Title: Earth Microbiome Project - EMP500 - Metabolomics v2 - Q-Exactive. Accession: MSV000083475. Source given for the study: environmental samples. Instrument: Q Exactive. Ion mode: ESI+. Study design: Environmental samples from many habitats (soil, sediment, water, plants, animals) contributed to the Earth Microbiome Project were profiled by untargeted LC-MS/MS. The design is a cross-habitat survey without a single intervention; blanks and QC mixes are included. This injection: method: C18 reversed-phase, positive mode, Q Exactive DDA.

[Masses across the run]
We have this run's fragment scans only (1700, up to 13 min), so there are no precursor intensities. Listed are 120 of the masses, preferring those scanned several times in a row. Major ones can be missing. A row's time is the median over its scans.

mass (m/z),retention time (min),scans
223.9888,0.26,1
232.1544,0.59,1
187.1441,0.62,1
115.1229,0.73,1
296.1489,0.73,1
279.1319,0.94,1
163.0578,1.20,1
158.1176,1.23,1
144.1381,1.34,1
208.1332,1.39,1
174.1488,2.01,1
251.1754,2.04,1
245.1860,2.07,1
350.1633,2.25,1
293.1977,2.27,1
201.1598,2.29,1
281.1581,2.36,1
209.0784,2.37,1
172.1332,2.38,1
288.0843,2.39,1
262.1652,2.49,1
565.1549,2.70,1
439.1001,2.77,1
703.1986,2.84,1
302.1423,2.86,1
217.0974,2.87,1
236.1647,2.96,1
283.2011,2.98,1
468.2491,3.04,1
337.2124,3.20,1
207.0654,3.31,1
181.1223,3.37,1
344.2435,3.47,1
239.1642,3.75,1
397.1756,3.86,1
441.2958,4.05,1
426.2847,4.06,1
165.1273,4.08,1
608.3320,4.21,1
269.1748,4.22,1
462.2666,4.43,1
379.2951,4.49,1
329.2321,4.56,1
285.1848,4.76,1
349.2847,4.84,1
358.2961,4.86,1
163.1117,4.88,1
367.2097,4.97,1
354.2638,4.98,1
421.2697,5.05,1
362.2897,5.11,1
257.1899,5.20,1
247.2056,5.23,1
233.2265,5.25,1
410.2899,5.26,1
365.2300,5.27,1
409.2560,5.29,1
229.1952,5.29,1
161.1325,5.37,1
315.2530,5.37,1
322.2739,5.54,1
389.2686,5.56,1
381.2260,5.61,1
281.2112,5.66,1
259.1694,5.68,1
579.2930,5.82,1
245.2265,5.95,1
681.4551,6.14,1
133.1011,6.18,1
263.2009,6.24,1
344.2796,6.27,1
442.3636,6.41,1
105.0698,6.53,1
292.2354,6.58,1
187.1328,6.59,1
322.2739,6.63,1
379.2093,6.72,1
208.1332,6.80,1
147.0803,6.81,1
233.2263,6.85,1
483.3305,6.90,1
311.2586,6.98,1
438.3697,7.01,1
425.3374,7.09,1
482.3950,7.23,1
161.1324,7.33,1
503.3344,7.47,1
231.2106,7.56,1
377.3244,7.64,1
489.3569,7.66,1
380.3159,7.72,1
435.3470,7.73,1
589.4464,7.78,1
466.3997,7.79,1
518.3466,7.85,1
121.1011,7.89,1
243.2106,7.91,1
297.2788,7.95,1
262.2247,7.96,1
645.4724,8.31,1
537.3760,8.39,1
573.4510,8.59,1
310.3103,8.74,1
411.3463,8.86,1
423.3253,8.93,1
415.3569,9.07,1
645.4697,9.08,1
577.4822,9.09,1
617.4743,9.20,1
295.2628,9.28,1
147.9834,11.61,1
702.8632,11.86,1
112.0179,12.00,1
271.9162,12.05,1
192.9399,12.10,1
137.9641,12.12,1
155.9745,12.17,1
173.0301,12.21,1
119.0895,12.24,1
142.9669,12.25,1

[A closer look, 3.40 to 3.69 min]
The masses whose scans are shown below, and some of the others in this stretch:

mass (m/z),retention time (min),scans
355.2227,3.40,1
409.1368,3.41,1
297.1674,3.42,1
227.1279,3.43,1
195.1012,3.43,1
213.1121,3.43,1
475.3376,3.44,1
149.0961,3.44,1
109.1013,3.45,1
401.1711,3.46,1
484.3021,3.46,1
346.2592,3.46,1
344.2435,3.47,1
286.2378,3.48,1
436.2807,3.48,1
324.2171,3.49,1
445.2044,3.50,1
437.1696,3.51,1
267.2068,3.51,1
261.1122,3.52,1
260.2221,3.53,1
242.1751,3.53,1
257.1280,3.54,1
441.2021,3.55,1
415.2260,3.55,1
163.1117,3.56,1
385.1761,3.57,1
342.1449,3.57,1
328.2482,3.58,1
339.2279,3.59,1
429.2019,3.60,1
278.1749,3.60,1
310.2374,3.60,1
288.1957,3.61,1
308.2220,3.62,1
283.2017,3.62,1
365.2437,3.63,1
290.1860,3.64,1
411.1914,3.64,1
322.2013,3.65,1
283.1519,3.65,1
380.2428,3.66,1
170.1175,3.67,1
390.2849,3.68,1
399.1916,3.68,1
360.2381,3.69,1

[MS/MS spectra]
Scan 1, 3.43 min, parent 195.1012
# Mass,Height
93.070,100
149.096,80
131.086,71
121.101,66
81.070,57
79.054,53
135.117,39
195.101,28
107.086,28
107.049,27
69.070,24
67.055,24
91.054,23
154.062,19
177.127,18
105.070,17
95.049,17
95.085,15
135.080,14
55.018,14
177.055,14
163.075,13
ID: Level 4: C11H15O3+.
Peak assignments: m/z 195.101 precursor; m/z 163.075 C10H11O2+ loss of CH4O; m/z 154.062 C8H10O3+•; m/z 149.096 C10H13O+ loss of CH2O2; m/z 135.080 C9H11O+ loss of C2H4O2; m/z 131.086 C10H11+ loss of CH2O2 + H2O; m/z 107.086 C8H11+ loss of C3H4O3; m/z 107.049 C7H7O+ loss of C4H8O2; m/z 105.070 C8H9+ loss of C3H6O3; m/z 95.085 C7H11+; m/z 95.049 C6H7O+; m/z 93.070 C7H9+; m/z 91.054 C7H7+; m/z 81.070 C6H9+; m/z 79.054 C6H7+; m/z 69.070 C5H9+; m/z 67.055 C5H7+; m/z 55.018 C3H3O+

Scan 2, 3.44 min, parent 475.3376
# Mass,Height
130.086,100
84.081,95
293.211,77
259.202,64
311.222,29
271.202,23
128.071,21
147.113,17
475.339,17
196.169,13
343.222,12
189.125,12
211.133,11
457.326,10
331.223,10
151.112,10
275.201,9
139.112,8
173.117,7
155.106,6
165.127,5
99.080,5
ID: Tentative composition C24H47N2O7+.
Peak assignments: m/z 475.339 precursor; m/z 457.326 C24H45N2O6+ loss of H2O; m/z 343.222 C17H31N2O5+; m/z 331.223 C16H31N2O5+; m/z 311.222 C18H31O4+; m/z 271.202 C14H27N2O3+; m/z 259.202 C13H27N2O3+; m/z 211.133 C12H19O3+; m/z 196.169 C12H22NO+; m/z 173.117 C9H17O3+; m/z 165.127 C11H17O+; m/z 155.106 C9H15O2+; m/z 151.112 C10H15O+; m/z 147.113 C6H15N2O2+; m/z 139.112 C9H15O+; m/z 130.086 C6H12NO2+; m/z 128.071 C6H10NO2+; m/z 99.080 C6H11O+; m/z 84.081 C5H10N+

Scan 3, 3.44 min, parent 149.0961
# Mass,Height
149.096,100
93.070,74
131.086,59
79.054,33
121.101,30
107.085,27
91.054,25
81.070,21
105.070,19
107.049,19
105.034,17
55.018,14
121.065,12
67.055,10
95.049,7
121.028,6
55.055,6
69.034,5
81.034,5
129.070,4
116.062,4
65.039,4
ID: Ion formula C10H13O+; adduct and structure open.
Peak assignments: m/z 149.096 precursor; m/z 131.086 C10H11+ loss of H2O; m/z 121.065 C8H9O+ loss of C2H4; m/z 107.085 C8H11+ loss of C2H2O; m/z 107.049 C7H7O+ loss of C3H6; m/z 105.070 C8H9+ loss of C2H4O; m/z 105.034 C7H5O+ loss of C3H8; m/z 95.049 C6H7O+ loss of C4H6; m/z 93.070 C7H9+ loss of C3H4O; m/z 91.054 C7H7+ loss of C3H6O; m/z 81.070 C6H9+ loss of C4H4O; m/z 81.034 C5H5O+ loss of C5H8; m/z 79.054 C6H7+ loss of C4H6O; m/z 69.034 C4H5O+ loss of C6H8; m/z 67.055 C5H7+ loss of C5H6O; m/z 65.039 C5H5+ loss of C5H8O; m/z 55.055 C4H7+ loss of C6H6O; m/z 55.018 C3H3O+ loss of C7H10

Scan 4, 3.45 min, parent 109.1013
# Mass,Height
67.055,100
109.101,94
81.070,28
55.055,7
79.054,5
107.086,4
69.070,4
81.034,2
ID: Ion formula C8H13+; adduct and structure open.
Peak assignments: m/z 109.101 precursor; m/z 81.070 C6H9+ loss of C2H4; m/z 79.054 C6H7+ loss of C2H6; m/z 67.055 C5H7+ loss of C3H6; m/z 55.055 C4H7+ loss of C4H6

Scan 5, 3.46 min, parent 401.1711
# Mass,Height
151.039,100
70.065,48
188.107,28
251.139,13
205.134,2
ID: Likely formula C21H24N2O6 ([M+H]+, ion C21H25N2O6+).
Peak assignments: m/z 251.139 C13H19N2O3+; m/z 188.107 C12H14NO+; m/z 151.039 C8H7O3+; m/z 70.065 C4H8N+

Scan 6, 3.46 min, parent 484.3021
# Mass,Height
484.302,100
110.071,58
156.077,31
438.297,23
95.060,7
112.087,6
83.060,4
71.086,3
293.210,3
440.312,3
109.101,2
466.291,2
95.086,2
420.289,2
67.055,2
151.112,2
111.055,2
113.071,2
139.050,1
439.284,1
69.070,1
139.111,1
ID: Level 3: related to the [M+H]+ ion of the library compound, CCCCCCCCCCCC(=O)NC(Cc1c[nH]cn1)C(=O)O, with +C6H10O4 (+146.0579 Da). 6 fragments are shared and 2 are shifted. So [M+H]+ of C24H41N3O7. Treat the relationship as a lead only.
Peak assignments: m/z 484.302 precursor; m/z 466.291 C24H40N3O6+ loss of H2O; m/z 438.297 C23H40N3O5+ loss of CH2O2; m/z 156.077 C6H10N3O2+; m/z 112.087 C5H10N3+; m/z 110.071 C5H8N3+; m/z 109.101 C8H13+; m/z 95.086 C7H11+; m/z 95.060 C5H7N2+; m/z 83.060 C4H7N2+; m/z 71.086 C5H11+; m/z 67.055 C5H7+

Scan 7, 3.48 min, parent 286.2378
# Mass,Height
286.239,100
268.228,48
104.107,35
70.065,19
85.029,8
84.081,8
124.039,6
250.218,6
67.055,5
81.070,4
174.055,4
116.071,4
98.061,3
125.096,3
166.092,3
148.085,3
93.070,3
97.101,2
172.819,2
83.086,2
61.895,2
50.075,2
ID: Losses from the precursor: H2O to 268.228, 2 H2O to 250.218. Fragments with one fitting formula: 125.096 C8H13O+, 116.071 C5H10NO2+, 104.107 C5H14NO+, 97.101 C7H13+, 85.029 C4H5O2+, 84.081 C5H10N+, 81.070 C6H9+, 70.065 C4H8N+, 67.055 C5H7+.

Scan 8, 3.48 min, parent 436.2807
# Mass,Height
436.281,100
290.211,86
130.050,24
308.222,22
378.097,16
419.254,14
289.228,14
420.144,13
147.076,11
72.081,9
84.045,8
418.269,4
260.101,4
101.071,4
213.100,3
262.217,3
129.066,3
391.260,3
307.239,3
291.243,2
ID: Tentative composition C23H38N3O5+. Class: Carboxylic acids and derivatives.
Ranked candidates for C23H37N3O5 [M+H]+: NC(=O)CCC(NC(=O)CC1(CN2CC3(CCCCC3)CC2=O)CCCCC1)C(=O)O (in silico): 0.12; other: 0.88
Peak assignments: m/z 436.281 precursor; m/z 419.254 C23H35N2O5+ loss of NH3; m/z 418.269 C23H36N3O4+ loss of H2O; m/z 308.222 C18H30NO3+; m/z 290.211 C18H28NO2+; m/z 289.228 C18H29N2O+; m/z 147.076 C5H11N2O3+; m/z 130.050 C5H8NO3+; m/z 101.071 C4H9N2O+; m/z 84.045 C4H6NO+; m/z 72.081 C4H10N+

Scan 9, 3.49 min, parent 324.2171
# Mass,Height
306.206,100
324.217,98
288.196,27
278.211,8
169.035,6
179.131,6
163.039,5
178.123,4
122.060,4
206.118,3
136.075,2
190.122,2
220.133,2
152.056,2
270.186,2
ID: Likely formula C18H29NO4 ([M+H]+, ion C18H30NO4+).
Peak assignments: m/z 324.217 precursor; m/z 306.206 C18H28NO3+ loss of H2O; m/z 288.196 C18H26NO2+ loss of 2 H2O; m/z 278.211 C17H28NO2+ loss of CH2O2; m/z 163.039 C9H7O3+

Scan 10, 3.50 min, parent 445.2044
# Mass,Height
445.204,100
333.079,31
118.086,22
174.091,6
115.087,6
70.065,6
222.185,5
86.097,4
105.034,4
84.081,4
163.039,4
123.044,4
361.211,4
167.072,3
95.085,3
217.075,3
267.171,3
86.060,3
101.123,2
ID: Fragments with one fitting formula: 123.044 C7H7O2+, 118.086 C5H12NO2+, 115.087 C5H11N2O+, 95.085 C7H11+, 86.097 C5H12N+, 86.060 C4H8NO+, 84.081 C5H10N+, 70.065 C4H8N+.

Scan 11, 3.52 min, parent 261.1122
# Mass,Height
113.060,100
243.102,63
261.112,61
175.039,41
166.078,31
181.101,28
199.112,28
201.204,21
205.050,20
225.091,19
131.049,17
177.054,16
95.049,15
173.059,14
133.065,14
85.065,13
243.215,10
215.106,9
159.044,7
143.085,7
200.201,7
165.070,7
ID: Ion formula C15H17O4+; adduct and structure open.
Peak assignments: m/z 261.112 precursor; m/z 243.102 C15H15O3+ loss of H2O; m/z 225.091 C15H13O2+ loss of 2 H2O; m/z 215.106 C14H15O2+ loss of CH2O2; m/z 205.050 C11H9O4+ loss of C4H8; m/z 199.112 C14H15O+ loss of CH2O3; m/z 181.101 C14H13+ loss of CH4O4; m/z 177.054 C10H9O3+ loss of C5H8O; m/z 175.039 C10H7O3+ loss of C5H10O; m/z 173.059 C11H9O2+ loss of C4H8O2; m/z 166.078 C13H10+•; m/z 165.070 C13H9+; m/z 159.044 C10H7O2+; m/z 143.085 C11H11+; m/z 133.065 C9H9O+; m/z 131.049 C9H7O+; m/z 113.060 C6H9O2+; m/z 95.049 C6H7O+; m/z 85.065 C5H9O+

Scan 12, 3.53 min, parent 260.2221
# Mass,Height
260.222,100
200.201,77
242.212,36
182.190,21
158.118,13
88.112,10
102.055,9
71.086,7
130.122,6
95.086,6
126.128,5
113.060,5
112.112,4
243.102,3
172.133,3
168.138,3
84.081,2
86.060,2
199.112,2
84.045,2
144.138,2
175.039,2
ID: Likely formula C14H29NO3 ([M+H]+, ion C14H30NO3+).
Peak assignments: m/z 260.222 precursor; m/z 242.212 C14H28NO2+ loss of H2O; m/z 200.201 C12H26NO+ loss of C2H4O2; m/z 182.190 C12H24N+ loss of C2H6O3; m/z 158.118 C8H16NO2+; m/z 130.122 C7H16NO+; m/z 126.128 C8H16N+; m/z 113.060 C6H9O2+; m/z 112.112 C7H14N+; m/z 102.055 C4H8NO2+; m/z 95.086 C7H11+; m/z 88.112 C5H14N+; m/z 71.086 C5H11+

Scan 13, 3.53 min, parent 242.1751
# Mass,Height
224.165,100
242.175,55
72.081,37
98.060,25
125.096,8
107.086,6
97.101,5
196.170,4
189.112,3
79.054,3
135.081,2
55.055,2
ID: Likely formula C13H23NO3 ([M+H]+, ion C13H24NO3+).
Ranked candidates for C13H23NO3 [M+H]+: O=C(O)CCCCCCCC(=O)N1CCCC1 (in silico): 0.20; other: 0.80
Peak assignments: m/z 242.175 precursor; m/z 224.165 C13H22NO2+ loss of H2O; m/z 125.096 C8H13O+; m/z 107.086 C8H11+; m/z 98.060 C5H8NO+; m/z 97.101 C7H13+; m/z 72.081 C4H10N+

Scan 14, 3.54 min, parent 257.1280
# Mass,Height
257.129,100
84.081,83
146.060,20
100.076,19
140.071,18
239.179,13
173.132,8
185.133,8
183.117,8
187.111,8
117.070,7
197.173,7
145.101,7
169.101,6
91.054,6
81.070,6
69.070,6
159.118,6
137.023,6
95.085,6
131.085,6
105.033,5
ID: Tentative composition C15H17N2O2+. This scan alone may not settle the call.
Peak assignments: m/z 257.129 precursor; m/z 187.111 C13H15O+ loss of C2H2N2O; m/z 185.133 C14H17+ loss of CN2O2; m/z 183.117 C14H15+ loss of CH2N2O2; m/z 173.132 C13H17+ loss of C2N2O2; m/z 169.101 C13H13+ loss of C2H4N2O2; m/z 159.118 C12H15+ loss of C3H2N2O2; m/z 146.060 C9H8NO+; m/z 145.101 C11H13+; m/z 140.071 C7H10NO2+; m/z 131.085 C10H11+; m/z 117.070 C9H9+; m/z 105.033 C7H5O+; m/z 100.076 C5H10NO+; m/z 95.085 C7H11+; m/z 91.054 C7H7+; m/z 84.081 C5H10N+; m/z 81.070 C6H9+; m/z 69.070 C5H9+

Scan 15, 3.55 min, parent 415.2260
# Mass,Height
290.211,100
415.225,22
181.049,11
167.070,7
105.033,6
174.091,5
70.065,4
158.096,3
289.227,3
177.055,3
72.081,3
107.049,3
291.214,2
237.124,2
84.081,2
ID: Tentative composition C20H35N2O5S+.
Peak assignments: m/z 415.225 precursor; m/z 290.211 C18H28NO2+; m/z 181.049 C9H9O4+; m/z 174.091 C11H12NO+; m/z 167.070 C9H11O3+; m/z 105.033 C7H5O+

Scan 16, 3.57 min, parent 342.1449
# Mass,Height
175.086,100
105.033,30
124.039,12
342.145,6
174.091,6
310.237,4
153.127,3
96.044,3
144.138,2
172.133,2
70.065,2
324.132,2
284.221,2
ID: Tentative composition C18H20N3O4+.
Peak assignments: m/z 342.145 precursor; m/z 175.086 C10H11N2O+; m/z 174.091 C11H12NO+; m/z 124.039 C6H6NO2+; m/z 105.033 C7H5O+

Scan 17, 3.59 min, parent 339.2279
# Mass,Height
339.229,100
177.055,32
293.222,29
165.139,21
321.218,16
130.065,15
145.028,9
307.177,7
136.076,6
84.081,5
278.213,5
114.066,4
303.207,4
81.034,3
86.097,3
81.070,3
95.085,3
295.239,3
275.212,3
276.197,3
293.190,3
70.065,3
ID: Ion formula C18H31N2O4+; adduct and structure open.
Peak assignments: m/z 339.229 precursor; m/z 321.218 C18H29N2O3+ loss of H2O; m/z 307.177 C17H25NO4+•; m/z 303.207 C18H27N2O2+ loss of 2 H2O; m/z 295.239 C17H31N2O2+ loss of CO2; m/z 293.222 C17H29N2O2+ loss of CH2O2; m/z 276.197 C17H26NO2+ loss of CH5NO2; m/z 275.212 C17H27N2O+ loss of CH2O2 + H2O; m/z 177.055 C10H9O3+; m/z 165.139 C10H17N2+; m/z 145.028 C9H5O2+; m/z 136.076 C8H10NO+; m/z 130.065 C9H8N+; m/z 95.085 C7H11+; m/z 86.097 C5H12N+; m/z 84.081 C5H10N+; m/z 81.070 C6H9+; m/z 81.034 C5H5O+; m/z 70.065 C4H8N+

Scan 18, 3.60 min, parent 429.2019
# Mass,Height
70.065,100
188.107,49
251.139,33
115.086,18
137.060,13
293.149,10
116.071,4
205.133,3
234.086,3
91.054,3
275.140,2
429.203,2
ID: Ion formula C23H29N2O6+; adduct and structure open. Another ion of the same compound would help confirm this.
Peak assignments: m/z 429.203 precursor; m/z 293.149 C15H21N2O4+; m/z 251.139 C13H19N2O3+; m/z 188.107 C12H14NO+; m/z 137.060 C8H9O2+; m/z 116.071 C5H10NO2+; m/z 115.086 C5H11N2O+; m/z 70.065 C4H8N+

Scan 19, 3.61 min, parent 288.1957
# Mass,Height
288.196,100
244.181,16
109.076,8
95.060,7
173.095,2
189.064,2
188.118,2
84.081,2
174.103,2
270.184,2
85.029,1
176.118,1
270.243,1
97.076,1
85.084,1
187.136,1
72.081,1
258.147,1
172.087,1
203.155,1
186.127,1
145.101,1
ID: Ion formula C18H26NO2+; adduct and structure open. This scan alone may not settle the call.

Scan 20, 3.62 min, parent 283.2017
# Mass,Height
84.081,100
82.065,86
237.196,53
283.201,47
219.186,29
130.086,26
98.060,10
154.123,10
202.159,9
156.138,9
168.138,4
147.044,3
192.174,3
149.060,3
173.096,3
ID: Ion formula C15H27N2O3+; adduct and structure open. Class: Carboxylic acids and derivatives.
Peak assignments: m/z 283.201 precursor; m/z 237.196 C14H25N2O+ loss of CH2O2; m/z 219.186 C14H23N2+ loss of CH2O2 + H2O; m/z 202.159 C14H20N+; m/z 156.138 C9H18NO+; m/z 154.123 C9H16NO+; m/z 130.086 C6H12NO2+; m/z 98.060 C5H8NO+; m/z 84.081 C5H10N+; m/z 82.065 C5H8N+

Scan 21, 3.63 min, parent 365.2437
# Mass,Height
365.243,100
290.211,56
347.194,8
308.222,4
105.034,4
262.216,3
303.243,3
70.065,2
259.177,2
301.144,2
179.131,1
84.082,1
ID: Likely formula C20H32N2O4 ([M+H]+, ion C20H33N2O4+). Class: Carboxylic acids and derivatives.
Peak assignments: m/z 365.243 precursor; m/z 308.222 C18H30NO3+ loss of C2H3NO; m/z 303.243 C19H31N2O+ loss of CH2O3; m/z 290.211 C18H28NO2+ loss of C2H5NO2; m/z 262.216 C17H28NO+; m/z 105.034 C7H5O+; m/z 70.065 C4H8N+

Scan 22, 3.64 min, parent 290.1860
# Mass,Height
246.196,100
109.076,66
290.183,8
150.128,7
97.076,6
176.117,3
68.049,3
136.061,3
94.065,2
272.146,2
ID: Likely formula C16H23N3O2 ([M+H]+, ion C16H24N3O2+).
Peak assignments: m/z 290.183 precursor; m/z 246.196 C15H24N3+ loss of CO2; m/z 150.128 C10H16N+; m/z 109.076 C6H9N2+; m/z 97.076 C5H9N2+

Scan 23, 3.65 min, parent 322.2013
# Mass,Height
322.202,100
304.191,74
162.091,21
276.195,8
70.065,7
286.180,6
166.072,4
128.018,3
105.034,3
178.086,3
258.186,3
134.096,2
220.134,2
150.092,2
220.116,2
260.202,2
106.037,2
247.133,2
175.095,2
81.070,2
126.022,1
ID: Ion formula C18H28NO4+; adduct and structure open.
Peak assignments: m/z 322.202 precursor; m/z 304.191 C18H26NO3+ loss of H2O; m/z 286.180 C18H24NO2+ loss of 2 H2O; m/z 276.195 C17H26NO2+ loss of CH2O2; m/z 162.091 C10H12NO+; m/z 105.034 C7H5O+; m/z 70.065 C4H8N+

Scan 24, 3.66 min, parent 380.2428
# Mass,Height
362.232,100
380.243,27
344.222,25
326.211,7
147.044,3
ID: Ion formula C21H34NO5+; adduct and structure open.
Peak assignments: m/z 380.243 precursor; m/z 362.232 C21H32NO4+ loss of H2O; m/z 344.222 C21H30NO3+ loss of 2 H2O; m/z 326.211 C21H28NO2+ loss of 3 H2O

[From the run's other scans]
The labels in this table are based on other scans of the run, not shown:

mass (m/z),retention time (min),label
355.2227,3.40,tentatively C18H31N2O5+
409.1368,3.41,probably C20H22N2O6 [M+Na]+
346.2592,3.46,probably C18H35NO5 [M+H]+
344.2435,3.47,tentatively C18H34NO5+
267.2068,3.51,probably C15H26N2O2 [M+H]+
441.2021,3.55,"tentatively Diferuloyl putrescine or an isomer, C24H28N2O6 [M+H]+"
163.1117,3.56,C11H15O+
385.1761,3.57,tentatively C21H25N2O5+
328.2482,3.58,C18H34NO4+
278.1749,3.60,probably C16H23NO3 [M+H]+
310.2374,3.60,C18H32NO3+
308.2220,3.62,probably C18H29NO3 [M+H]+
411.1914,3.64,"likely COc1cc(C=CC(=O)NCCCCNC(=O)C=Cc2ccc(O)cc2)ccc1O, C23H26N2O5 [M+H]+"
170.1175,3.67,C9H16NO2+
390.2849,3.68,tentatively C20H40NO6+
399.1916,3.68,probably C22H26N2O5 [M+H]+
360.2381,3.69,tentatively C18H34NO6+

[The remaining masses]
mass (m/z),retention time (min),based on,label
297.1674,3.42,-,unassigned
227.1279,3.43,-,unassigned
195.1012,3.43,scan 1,C11H15O3+
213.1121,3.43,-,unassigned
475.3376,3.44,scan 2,tentatively C24H47N2O7+
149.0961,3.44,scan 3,C10H13O+
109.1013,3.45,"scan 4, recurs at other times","C8H13+ (perhaps background, or a peak's tail)"
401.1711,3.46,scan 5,probably C21H24N2O6 [M+H]+
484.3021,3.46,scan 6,probably C24H41N3O7 [M+H]+
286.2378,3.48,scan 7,unassigned
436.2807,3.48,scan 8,tentatively C23H38N3O5+
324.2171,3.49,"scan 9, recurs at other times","probably C18H29NO4 [M+H]+ (perhaps background, or a peak's tail)"
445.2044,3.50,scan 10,unassigned
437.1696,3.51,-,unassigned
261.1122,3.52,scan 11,C15H17O4+
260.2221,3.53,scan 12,probably C14H29NO3 [M+H]+
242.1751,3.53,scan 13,probably C13H23NO3 [M+H]+
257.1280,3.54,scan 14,tentatively C15H17N2O2+
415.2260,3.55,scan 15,tentatively C20H35N2O5S+
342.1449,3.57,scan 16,tentatively C18H20N3O4+
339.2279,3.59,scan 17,C18H31N2O4+
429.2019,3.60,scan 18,probably C23H29N2O6+
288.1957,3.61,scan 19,probably C18H26NO2+
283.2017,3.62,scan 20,C15H27N2O3+
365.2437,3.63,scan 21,probably C20H32N2O4 [M+H]+
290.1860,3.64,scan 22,probably C16H23N3O2 [M+H]+
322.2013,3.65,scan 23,C18H28NO4+
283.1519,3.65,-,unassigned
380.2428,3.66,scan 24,C21H34NO5+